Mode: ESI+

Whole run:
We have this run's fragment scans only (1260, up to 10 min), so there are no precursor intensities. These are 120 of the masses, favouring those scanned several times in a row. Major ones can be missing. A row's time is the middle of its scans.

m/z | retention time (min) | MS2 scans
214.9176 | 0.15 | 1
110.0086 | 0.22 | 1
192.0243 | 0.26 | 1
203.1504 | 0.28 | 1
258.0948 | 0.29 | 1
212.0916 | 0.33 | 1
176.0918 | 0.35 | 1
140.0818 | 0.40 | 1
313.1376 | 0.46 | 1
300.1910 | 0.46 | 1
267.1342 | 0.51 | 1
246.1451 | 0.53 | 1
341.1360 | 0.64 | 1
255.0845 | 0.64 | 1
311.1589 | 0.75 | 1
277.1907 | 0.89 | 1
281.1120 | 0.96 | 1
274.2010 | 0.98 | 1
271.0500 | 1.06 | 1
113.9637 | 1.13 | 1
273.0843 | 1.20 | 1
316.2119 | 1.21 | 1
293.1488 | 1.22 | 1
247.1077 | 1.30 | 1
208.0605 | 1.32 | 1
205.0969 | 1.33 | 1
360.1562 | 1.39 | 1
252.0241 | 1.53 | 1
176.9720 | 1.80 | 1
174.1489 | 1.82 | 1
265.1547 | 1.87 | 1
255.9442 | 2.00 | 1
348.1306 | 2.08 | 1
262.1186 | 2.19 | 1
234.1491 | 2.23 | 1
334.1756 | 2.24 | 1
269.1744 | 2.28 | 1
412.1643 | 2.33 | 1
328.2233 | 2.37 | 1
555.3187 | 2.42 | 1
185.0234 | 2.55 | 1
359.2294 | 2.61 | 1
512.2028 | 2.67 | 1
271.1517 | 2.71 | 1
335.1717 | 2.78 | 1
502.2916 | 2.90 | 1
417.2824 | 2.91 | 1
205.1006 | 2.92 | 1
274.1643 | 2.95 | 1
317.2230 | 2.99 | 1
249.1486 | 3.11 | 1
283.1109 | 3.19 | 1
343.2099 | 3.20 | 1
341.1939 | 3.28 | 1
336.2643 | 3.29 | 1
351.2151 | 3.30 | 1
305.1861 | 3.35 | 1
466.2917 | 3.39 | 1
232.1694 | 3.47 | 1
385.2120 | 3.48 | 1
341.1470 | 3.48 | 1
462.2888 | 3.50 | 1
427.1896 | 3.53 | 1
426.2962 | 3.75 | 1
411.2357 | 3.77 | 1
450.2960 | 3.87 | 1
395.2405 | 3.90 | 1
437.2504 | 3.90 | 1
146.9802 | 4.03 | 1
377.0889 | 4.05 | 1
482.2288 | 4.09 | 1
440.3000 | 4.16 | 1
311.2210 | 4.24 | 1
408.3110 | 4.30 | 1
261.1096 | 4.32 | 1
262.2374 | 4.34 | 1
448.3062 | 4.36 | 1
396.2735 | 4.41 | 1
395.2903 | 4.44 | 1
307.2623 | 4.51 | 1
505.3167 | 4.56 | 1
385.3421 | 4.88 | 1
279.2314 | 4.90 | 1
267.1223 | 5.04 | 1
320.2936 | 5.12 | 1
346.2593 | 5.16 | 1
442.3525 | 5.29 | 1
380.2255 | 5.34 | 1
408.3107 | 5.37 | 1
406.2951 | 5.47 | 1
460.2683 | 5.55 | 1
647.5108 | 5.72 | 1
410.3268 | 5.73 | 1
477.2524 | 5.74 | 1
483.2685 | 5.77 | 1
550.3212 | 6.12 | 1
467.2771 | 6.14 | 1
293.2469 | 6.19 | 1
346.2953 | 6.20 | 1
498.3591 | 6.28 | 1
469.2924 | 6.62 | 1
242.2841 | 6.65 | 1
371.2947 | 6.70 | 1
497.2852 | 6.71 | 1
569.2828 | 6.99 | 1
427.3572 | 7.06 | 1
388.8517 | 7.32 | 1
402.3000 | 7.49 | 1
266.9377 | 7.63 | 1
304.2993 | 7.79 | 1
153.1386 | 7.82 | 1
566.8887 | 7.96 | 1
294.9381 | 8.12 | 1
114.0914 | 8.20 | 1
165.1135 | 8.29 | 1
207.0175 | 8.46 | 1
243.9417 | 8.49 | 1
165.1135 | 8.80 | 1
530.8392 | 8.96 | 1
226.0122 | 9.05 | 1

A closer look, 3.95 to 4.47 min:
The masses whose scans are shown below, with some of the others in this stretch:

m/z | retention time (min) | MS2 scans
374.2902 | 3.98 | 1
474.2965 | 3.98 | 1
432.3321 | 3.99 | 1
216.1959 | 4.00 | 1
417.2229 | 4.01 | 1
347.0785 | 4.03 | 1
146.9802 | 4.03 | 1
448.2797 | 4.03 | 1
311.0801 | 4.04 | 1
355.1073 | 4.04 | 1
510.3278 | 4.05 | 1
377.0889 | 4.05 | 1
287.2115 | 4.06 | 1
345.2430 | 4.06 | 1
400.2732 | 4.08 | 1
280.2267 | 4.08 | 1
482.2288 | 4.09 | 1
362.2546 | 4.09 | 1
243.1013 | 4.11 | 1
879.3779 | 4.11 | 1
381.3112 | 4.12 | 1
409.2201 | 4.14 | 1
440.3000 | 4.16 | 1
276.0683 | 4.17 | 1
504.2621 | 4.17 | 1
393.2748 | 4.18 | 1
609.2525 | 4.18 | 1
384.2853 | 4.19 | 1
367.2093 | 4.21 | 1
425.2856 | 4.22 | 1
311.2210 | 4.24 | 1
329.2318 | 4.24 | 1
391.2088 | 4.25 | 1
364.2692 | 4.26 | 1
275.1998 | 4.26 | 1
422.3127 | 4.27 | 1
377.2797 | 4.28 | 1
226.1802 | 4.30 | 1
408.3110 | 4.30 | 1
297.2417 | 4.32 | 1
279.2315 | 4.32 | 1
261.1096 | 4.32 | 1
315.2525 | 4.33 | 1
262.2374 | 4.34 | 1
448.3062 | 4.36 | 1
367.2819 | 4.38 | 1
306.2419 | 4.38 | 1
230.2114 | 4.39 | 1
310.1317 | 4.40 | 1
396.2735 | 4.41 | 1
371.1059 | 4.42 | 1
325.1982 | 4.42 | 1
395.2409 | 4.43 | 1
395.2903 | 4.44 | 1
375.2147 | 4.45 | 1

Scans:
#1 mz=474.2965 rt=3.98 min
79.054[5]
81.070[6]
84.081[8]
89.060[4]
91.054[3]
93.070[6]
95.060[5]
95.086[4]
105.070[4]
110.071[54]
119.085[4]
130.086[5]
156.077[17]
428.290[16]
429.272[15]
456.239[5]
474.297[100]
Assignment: Composition C26H40N3O5+; not identified further. (p = 0.97).
Peaks: 79.054 C6H7+; 81.070 C6H9+; 84.081 C5H10N+; 91.054 C7H7+; 93.070 C7H9+; 95.060 C5H7N2+; 95.086 C7H11+; 105.070 C8H9+; 110.071 C5H8N3+; 119.085 C9H11+; 130.086 C6H12NO2+; 156.077 C6H10N3O2+; 428.290 C25H38N3O3+ (CH2O2 lost); 474.297 C26H40N3O5+ precursor

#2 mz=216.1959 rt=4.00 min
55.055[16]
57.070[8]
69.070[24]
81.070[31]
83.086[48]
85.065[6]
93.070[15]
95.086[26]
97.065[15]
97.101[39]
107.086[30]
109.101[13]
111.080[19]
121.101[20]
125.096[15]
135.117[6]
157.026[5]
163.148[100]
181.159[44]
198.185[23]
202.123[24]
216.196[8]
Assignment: Composition C12H26NO2+; not identified further. (p = 1.00).
Peaks: 55.055 C4H7+; 57.070 C4H9+; 69.070 C5H9+; 81.070 C6H9+; 83.086 C6H11+; 85.065 C5H9O+; 93.070 C7H9+; 95.086 C7H11+; 97.065 C6H9O+; 97.101 C7H13+; 107.086 C8H11+; 109.101 C8H13+; 111.080 C7H11O+; 121.101 C9H13+; 135.117 C10H15+; 163.148 C12H19+ (2 H2O + NH3 lost); 181.159 C12H21O+ (H2O + NH3 lost); 198.185 C12H24NO+ (H2O lost); 216.196 C12H26NO2+ precursor

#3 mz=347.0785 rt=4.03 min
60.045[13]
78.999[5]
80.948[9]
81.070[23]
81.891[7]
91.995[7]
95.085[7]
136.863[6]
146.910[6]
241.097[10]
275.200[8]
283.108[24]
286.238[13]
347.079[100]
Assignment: Composition C13H16N4NaO4S+; not identified further. This ion alone may not settle the call.

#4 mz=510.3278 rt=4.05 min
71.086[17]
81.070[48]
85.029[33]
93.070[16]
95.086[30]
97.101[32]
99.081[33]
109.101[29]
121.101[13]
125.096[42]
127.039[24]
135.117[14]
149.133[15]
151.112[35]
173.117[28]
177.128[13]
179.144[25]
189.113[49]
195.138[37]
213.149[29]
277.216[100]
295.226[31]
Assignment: Ion C24H48NO10+, likely [M+NH4]+ of C24H44O10; structure open. (p = 0.89).
Peaks: 71.086 C5H11+; 81.070 C6H9+; 85.029 C4H5O2+; 93.070 C7H9+; 95.086 C7H11+; 97.101 C7H13+; 99.081 C6H11O+; 109.101 C8H13+; 121.101 C9H13+; 125.096 C8H13O+; 127.039 C6H7O3+; 135.117 C10H15+; 149.133 C11H17+; 151.112 C10H15O+; 173.117 C9H17O3+; 177.128 C12H17O+; 179.144 C12H19O+; 189.113 C9H17O4+; 195.138 C12H19O2+; 213.149 C12H21O3+; 277.216 C18H29O2+

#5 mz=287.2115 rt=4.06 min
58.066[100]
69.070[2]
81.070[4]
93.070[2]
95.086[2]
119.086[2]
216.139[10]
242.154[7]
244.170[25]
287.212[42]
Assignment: Best formula C18H26N2O as [M+H]+; not identified further.
Peaks: 58.066 C3H8N+; 216.139 C14H18NO+ (C4H9N lost); 242.154 C16H20NO+ (C2H7N lost); 244.170 C16H22NO+ (C2H5N lost); 287.212 C18H27N2O+ precursor

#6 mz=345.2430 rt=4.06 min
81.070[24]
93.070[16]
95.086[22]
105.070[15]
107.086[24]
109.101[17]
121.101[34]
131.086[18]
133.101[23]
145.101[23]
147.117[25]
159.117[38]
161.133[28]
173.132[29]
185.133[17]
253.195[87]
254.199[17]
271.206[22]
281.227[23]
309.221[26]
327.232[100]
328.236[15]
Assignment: Composition C22H33O3+; not identified further. (p = 1.00).
Peaks: 81.070 C6H9+; 93.070 C7H9+; 95.086 C7H11+; 105.070 C8H9+; 107.086 C8H11+; 109.101 C8H13+; 121.101 C9H13+; 131.086 C10H11+; 133.101 C10H13+; 145.101 C11H13+; 147.117 C11H15+; 159.117 C12H15+; 161.133 C12H17+; 173.132 C13H17+; 185.133 C14H17+; 253.195 C19H25+ (C3H8O3 lost); 271.206 C19H27O+ (C3H6O2 lost); 281.227 C21H29+ (CH2O2 + H2O lost); 309.221 C22H29O+ (2 H2O lost); 327.232 C22H31O2+ (H2O lost)
Chance of each structure: Dinorhyocholic acid, CC(C(=O)O)C1CCC2C3C(O)C(O)C4CC(O)CCC4(C)C3CCC12C as [M+H-2H2O]+: 0.17; CC1C(=O)OC2CC3C4CCC5CC6OC6CC5(C)C4CCC3(C)C21 as [M+H]+: 0.09; CC1C(=O)OC2CC3C4CCC5CC(O)C(O)CC5(C)C4CCC3(C)C21 as [M+H-H2O]+: 0.07; CC(C(=O)O)C1CCC2C3CC(=O)C45CC4CCC5(C)C3CCC12C as [M+H]+: 0.04; CC1C(=O)OC2CC3C4CCC5CC(=O)CCC5(C)C4CCC3(C)C21 as [M+H]+: 0.04; other: 0.59

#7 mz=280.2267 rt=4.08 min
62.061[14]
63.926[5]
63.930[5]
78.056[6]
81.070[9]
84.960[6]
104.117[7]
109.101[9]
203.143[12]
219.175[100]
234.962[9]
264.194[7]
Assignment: Ion C17H30NO2+, likely [M+H]+ of C17H29NO2; structure open. (p = 0.91). Class: Benzene and substituted derivatives.
Peaks: 62.061 C2H8NO+; 78.056 C2H8NO2+; 81.070 C6H9+; 109.101 C8H13+; 203.143 C14H19O+; 219.175 C15H23O+ (C2H7NO lost)
Chance of each structure for C17H29NO2 [M+H]+: 2,6-ditert-butyl-4-[(2-hydroxyethylamino)methyl]phenol, CC(C)(C)c1cc(CNCCO)cc(C(C)(C)C)c1O: 0.35; other: 0.65

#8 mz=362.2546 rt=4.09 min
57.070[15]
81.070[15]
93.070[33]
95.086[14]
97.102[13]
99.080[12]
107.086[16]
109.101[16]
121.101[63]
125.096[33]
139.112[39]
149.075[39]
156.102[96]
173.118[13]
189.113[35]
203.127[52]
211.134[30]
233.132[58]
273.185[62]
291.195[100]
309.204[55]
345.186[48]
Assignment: Best ion formula, uncertain: C18H36NO6+. (p = 0.80).
Peaks: 57.070 C4H9+; 81.070 C6H9+; 93.070 C7H9+; 95.086 C7H11+; 97.102 C7H13+; 99.080 C6H11O+; 107.086 C8H11+; 109.101 C8H13+; 121.101 C9H13+; 125.096 C8H13O+; 139.112 C9H15O+; 156.102 C8H14NO2+; 173.118 C9H17O3+; 189.113 C9H17O4+; 203.127 C10H19O4+; 273.185 C18H25O2+; 291.195 C18H27O3+

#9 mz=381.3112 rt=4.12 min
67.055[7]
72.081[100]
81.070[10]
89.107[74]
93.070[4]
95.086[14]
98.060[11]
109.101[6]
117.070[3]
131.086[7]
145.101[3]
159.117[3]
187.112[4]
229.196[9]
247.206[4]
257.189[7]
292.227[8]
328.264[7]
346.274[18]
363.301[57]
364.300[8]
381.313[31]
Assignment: Ion C22H41N2O3+, likely [M+H]+ of C22H40N2O3; structure open. (p = 0.82).
Peaks: 67.055 C5H7+; 72.081 C4H10N+; 81.070 C6H9+; 89.107 C4H13N2+; 93.070 C7H9+; 95.086 C7H11+; 98.060 C5H8NO+; 109.101 C8H13+; 131.086 C10H11+; 187.112 C13H15O+; 292.227 C18H30NO2+ (C4H11NO lost); 328.264 C22H34NO+ (2 H2O + NH3 lost); 346.274 C22H36NO2+ (H2O + NH3 lost); 363.301 C22H39N2O2+ (H2O lost); 381.313 C22H41N2O3+ precursor
Chance of each structure for C22H40N2O3 [M+H]+: CCCCCC(O)C=CC1CCC(=O)C1CCCCC(=O)NCCCCN (in silico): 0.11; other: 0.89

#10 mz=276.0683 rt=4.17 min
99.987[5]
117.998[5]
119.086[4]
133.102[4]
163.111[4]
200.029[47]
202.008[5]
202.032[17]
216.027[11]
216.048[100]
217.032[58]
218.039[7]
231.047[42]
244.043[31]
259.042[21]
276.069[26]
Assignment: Composition C14H14NO3S+; not identified further. (p = 0.97).
Peaks: 119.086 C9H11+; 200.029 C12H8OS+•; 202.032 C11H8NOS+ (C3H6O2 lost); 216.048 C12H10NOS+ (C2H4O2 lost); 217.032 C12H9O2S+ (C2H5NO lost); 231.047 C13H11O2S+ (CH3NO lost); 244.043 C13H10NO2S+ (CH4O lost); 259.042 C14H11O3S+ (NH3 lost); 276.069 C14H14NO3S+ precursor

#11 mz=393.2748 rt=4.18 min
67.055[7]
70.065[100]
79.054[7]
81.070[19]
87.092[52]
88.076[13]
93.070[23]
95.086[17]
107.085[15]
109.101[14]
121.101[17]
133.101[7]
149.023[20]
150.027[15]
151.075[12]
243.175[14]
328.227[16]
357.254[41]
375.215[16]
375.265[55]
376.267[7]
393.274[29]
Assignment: Ion C22H37N2O4+, likely [M+H]+ of C22H36N2O4; structure open. (p = 0.83).
Peaks: 67.055 C5H7+; 70.065 C4H8N+; 79.054 C6H7+; 81.070 C6H9+; 87.092 C4H11N2+; 88.076 C4H10NO+; 93.070 C7H9+; 95.086 C7H11+; 107.085 C8H11+; 109.101 C8H13+; 121.101 C9H13+; 133.101 C10H13+; 149.023 C8H5O3+; 151.075 C9H11O2+; 243.175 C17H23O+; 328.227 C21H30NO2+; 357.254 C22H33N2O2+ (2 H2O lost); 375.265 C22H35N2O3+ (H2O lost); 393.274 C22H37N2O4+ precursor

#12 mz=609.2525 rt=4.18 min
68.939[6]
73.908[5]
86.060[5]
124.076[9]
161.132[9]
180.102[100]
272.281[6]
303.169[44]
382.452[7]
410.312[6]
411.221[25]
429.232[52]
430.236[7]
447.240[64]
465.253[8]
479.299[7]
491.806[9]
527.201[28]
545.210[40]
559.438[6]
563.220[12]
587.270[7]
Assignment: Small ions: 161.132 C12H17+, 86.060 C4H8NO+.

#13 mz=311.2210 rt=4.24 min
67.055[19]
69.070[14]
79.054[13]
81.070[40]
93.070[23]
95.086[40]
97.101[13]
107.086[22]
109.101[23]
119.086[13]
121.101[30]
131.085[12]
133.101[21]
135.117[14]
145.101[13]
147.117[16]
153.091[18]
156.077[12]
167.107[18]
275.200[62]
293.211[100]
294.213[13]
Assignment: Composition C18H31O4+; not identified further. (p = 1.00). Class: Fatty Acyls.
Peaks: 67.055 C5H7+; 69.070 C5H9+; 79.054 C6H7+; 81.070 C6H9+; 93.070 C7H9+; 95.086 C7H11+; 97.101 C7H13+; 107.086 C8H11+; 109.101 C8H13+; 119.086 C9H11+; 121.101 C9H13+; 131.085 C10H11+; 133.101 C10H13+; 135.117 C10H15+; 145.101 C11H13+; 147.117 C11H15+; 153.091 C9H13O2+; 167.107 C10H15O2+; 275.200 C18H27O2+ (2 H2O lost); 293.211 C18H29O3+ (H2O lost)

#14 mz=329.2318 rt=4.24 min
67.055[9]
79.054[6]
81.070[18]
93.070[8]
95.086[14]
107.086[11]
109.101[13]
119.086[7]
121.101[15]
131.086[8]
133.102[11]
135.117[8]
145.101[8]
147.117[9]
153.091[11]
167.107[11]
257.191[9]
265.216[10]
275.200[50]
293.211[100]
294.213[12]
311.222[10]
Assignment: Composition C18H33O5+; not identified further. (p = 1.00). Class: Fatty Acyls.
Peaks: 67.055 C5H7+; 79.054 C6H7+; 81.070 C6H9+; 93.070 C7H9+; 95.086 C7H11+; 107.086 C8H11+; 109.101 C8H13+; 119.086 C9H11+; 121.101 C9H13+; 131.086 C10H11+; 133.102 C10H13+; 135.117 C10H15+; 145.101 C11H13+; 147.117 C11H15+; 153.091 C9H13O2+; 167.107 C10H15O2+; 257.191 C18H25O+; 265.216 C17H29O2+ (CH2O2 + H2O lost); 275.200 C18H27O2+ (3 H2O lost); 293.211 C18H29O3+ (2 H2O lost); 311.222 C18H31O4+ (H2O lost)

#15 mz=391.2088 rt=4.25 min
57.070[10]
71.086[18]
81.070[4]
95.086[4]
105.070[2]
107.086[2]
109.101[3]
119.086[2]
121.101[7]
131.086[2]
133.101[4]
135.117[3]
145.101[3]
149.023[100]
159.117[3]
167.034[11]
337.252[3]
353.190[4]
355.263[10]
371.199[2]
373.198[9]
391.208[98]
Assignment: Ion C20H32NaO6+, likely [M+Na]+ of C20H32O6; structure open. (p = 0.94).
Peaks: 57.070 C4H9+; 71.086 C5H11+; 95.086 C7H11+; 121.101 C9H13+; 149.023 C8H5O3+; 167.034 C8H7O4+; 373.198 C20H30NaO5+ (H2O lost); 391.208 C20H32NaO6+ precursor

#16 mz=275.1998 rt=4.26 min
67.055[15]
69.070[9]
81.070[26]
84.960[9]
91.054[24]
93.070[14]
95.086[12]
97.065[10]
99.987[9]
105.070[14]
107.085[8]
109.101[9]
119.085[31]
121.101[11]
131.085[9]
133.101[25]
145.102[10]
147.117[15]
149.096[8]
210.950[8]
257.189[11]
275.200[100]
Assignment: Composition C18H27O2+; not identified further. (p = 1.00). Class: Fatty Acyls. May be an in-source fragment.
Peaks: 67.055 C5H7+; 69.070 C5H9+; 81.070 C6H9+; 91.054 C7H7+; 93.070 C7H9+; 95.086 C7H11+; 97.065 C6H9O+; 105.070 C8H9+; 107.085 C8H11+; 109.101 C8H13+; 119.085 C9H11+; 121.101 C9H13+; 131.085 C10H11+; 133.101 C10H13+; 145.102 C11H13+; 147.117 C11H15+; 149.096 C10H13O+; 275.200 C18H27O2+ precursor

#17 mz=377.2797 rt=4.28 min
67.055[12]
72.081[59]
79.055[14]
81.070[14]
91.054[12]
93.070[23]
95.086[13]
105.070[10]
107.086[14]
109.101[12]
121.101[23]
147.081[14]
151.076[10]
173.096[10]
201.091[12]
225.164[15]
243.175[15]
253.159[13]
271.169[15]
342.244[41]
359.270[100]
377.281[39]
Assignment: Ion C22H37N2O3+, likely [M+H]+ of C22H36N2O3; structure open. (p = 0.94).
Peaks: 67.055 C5H7+; 72.081 C4H10N+; 79.055 C6H7+; 81.070 C6H9+; 91.054 C7H7+; 93.070 C7H9+; 95.086 C7H11+; 105.070 C8H9+; 107.086 C8H11+; 109.101 C8H13+; 121.101 C9H13+; 147.081 C10H11O+; 151.076 C9H11O2+; 173.096 C12H13O+; 201.091 C13H13O2+; 243.175 C17H23O+; 342.244 C22H32NO2+ (H2O + NH3 lost); 359.270 C22H35N2O2+ (H2O lost); 377.281 C22H37N2O3+ precursor

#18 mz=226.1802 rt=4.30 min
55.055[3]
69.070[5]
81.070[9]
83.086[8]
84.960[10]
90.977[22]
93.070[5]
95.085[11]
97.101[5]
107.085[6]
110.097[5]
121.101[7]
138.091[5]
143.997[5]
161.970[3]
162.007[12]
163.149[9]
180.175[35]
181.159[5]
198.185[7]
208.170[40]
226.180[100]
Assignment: Composition C13H24NO2+; not identified further. (p = 0.99).
Peaks: 55.055 C4H7+; 69.070 C5H9+; 81.070 C6H9+; 83.086 C6H11+; 93.070 C7H9+; 95.085 C7H11+; 97.101 C7H13+; 107.085 C8H11+; 110.097 C7H12N+; 121.101 C9H13+; 138.091 C8H12NO+ (C5H12O lost); 163.149 C12H19+ (CH5NO2 lost); 180.175 C12H22N+ (CH2O2 lost); 181.159 C12H21O+ (CH3NO lost); 198.185 C12H24NO+ (CO lost); 208.170 C13H22NO+ (H2O lost); 226.180 C13H24NO2+ precursor

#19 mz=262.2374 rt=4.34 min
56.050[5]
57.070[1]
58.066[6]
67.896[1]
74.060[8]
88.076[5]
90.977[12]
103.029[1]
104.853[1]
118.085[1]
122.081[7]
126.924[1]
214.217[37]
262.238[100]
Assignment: Composition C14H32NO3+; not identified further. (p = 0.94). Class: Organonitrogen compounds.
Peaks: 56.050 C3H6N+; 58.066 C3H8N+; 74.060 C3H8NO+; 88.076 C4H10NO+; 122.081 C4H12NO3+; 214.217 C13H28NO+ (CH4O2 lost); 262.238 C14H32NO3+ precursor
Chance of each structure for C14H32NO3 [M]+: CCCCCCCCCC[N+](O)(CCO)CCO (in silico): 0.15; other: 0.85

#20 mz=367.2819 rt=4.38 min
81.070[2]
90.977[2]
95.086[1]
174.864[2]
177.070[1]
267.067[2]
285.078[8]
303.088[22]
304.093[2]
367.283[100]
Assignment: Small ions: 95.086 C7H11+, 81.070 C6H9+.

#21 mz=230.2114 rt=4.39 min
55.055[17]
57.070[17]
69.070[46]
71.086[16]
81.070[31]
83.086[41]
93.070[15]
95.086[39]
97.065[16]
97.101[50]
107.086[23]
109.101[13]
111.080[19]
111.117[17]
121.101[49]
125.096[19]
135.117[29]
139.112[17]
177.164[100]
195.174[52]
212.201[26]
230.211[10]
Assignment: Composition C13H28NO2+; not identified further. (p = 0.99). Class: Fatty Acyls.
Peaks: 55.055 C4H7+; 57.070 C4H9+; 69.070 C5H9+; 71.086 C5H11+; 81.070 C6H9+; 83.086 C6H11+; 93.070 C7H9+; 95.086 C7H11+; 97.065 C6H9O+; 97.101 C7H13+; 107.086 C8H11+; 109.101 C8H13+; 111.080 C7H11O+; 111.117 C8H15+; 121.101 C9H13+; 125.096 C8H13O+; 135.117 C10H15+; 177.164 C13H21+ (2 H2O + NH3 lost); 195.174 C13H23O+ (H2O + NH3 lost); 212.201 C13H26NO+ (H2O lost); 230.211 C13H28NO2+ precursor

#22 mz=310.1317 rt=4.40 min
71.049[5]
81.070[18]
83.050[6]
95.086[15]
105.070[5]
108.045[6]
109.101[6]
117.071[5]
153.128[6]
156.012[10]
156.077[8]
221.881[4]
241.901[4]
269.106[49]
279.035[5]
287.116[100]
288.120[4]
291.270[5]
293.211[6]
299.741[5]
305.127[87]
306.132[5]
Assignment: Small ions: 109.101 C8H13+, 108.045 C6H6NO+, 95.086 C7H11+, 83.050 C5H7O+, 81.070 C6H9+, 71.049 C4H7O+.

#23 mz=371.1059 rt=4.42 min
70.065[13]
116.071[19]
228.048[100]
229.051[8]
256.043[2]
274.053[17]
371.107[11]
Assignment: Composition C19H19N2O4S+; not identified further. (p = 0.97). Class: Carboxylic acids and derivatives.
Peaks: 70.065 C4H8N+; 116.071 C5H10NO2+; 228.048 C13H10NOS+; 274.053 C14H12NO3S+ (C5H7NO lost); 371.107 C19H19N2O4S+ precursor

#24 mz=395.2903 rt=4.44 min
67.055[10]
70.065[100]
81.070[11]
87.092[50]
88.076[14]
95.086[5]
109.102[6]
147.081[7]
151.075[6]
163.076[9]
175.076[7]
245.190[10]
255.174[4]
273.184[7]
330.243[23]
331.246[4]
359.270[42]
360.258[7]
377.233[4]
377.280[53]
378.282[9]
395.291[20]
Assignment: Ion C22H39N2O4+, likely [M+H]+ of C22H38N2O4; structure open. (p = 0.84).
Peaks: 67.055 C5H7+; 70.065 C4H8N+; 81.070 C6H9+; 87.092 C4H11N2+; 88.076 C4H10NO+; 95.086 C7H11+; 109.102 C8H13+; 147.081 C10H11O+; 151.075 C9H11O2+; 163.076 C10H11O2+; 175.076 C11H11O2+; 245.190 C17H25O+; 330.243 C21H32NO2+; 359.270 C22H35N2O2+ (2 H2O lost); 377.280 C22H37N2O3+ (H2O lost); 395.291 C22H39N2O4+ precursor

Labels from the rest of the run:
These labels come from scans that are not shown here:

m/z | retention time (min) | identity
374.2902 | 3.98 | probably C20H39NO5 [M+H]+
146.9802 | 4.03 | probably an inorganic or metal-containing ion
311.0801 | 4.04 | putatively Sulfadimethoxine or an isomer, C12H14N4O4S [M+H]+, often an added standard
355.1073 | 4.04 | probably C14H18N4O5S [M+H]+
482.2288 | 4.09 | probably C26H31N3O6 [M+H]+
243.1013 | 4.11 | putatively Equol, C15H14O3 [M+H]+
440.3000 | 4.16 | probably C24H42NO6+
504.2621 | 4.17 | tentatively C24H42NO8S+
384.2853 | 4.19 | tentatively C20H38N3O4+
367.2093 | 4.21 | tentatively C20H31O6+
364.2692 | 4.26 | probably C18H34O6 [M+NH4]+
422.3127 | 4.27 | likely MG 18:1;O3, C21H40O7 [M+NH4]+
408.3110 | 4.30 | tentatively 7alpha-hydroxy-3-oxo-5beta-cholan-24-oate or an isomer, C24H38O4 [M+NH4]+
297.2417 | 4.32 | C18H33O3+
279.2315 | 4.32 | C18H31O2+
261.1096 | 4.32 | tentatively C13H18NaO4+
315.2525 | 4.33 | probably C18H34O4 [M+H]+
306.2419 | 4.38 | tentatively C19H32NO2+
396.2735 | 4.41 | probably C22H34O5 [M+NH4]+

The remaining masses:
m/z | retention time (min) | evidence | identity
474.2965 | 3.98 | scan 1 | C26H40N3O5+
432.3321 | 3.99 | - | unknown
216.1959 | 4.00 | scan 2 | C12H26NO2+
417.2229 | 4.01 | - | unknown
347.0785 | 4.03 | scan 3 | probably C13H16N4NaO4S+
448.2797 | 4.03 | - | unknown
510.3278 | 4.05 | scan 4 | probably C24H44O10 [M+NH4]+
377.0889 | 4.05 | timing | probably [M+Na]+ of the molecule that gives 355.1073 (C14H18N4O5S)
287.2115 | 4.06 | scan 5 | probably C18H26N2O [M+H]+
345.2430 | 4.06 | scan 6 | C22H33O3+
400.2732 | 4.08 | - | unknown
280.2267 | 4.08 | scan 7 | probably C17H29NO2 [M+H]+
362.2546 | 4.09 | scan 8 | tentatively C18H36NO6+
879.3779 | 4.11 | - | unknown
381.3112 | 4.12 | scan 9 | probably C22H40N2O3 [M+H]+
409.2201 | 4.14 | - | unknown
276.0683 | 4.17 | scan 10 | C14H14NO3S+
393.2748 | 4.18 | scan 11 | probably C22H36N2O4 [M+H]+
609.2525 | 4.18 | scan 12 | unknown
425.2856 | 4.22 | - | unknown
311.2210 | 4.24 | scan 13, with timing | probably [M+H-2H2O]+ of the molecule that gives 364.2692 (C18H34O6)
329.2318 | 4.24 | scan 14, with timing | probably [M+H-H2O]+ of the molecule that gives 364.2692 (C18H34O6)
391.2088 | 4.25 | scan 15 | probably C20H32O6 [M+Na]+
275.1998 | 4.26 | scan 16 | C18H27O2+
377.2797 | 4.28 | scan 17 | probably C22H36N2O3 [M+H]+
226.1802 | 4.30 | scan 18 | C13H24NO2+
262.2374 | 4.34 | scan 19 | C14H32NO3+
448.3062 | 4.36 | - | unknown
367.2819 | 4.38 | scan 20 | unknown
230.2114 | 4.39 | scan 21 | C13H28NO2+
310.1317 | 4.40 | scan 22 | unknown
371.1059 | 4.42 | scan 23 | C19H19N2O4S+
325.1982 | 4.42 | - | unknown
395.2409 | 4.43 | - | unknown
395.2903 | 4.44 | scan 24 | probably C22H38N2O4 [M+H]+
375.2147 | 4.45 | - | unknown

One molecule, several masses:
- At 4.04 min, 2 masses probably come from one molecule, C14H18N4O5S: 355.1073 [M+H]+ and 377.0889 [M+Na]+.
- At 4.26 min, 3 masses probably come from one molecule, C18H34O6: 364.2692 [M+NH4]+, 329.2318 [M+H-H2O]+ and 311.2210 [M+H-2H2O]+.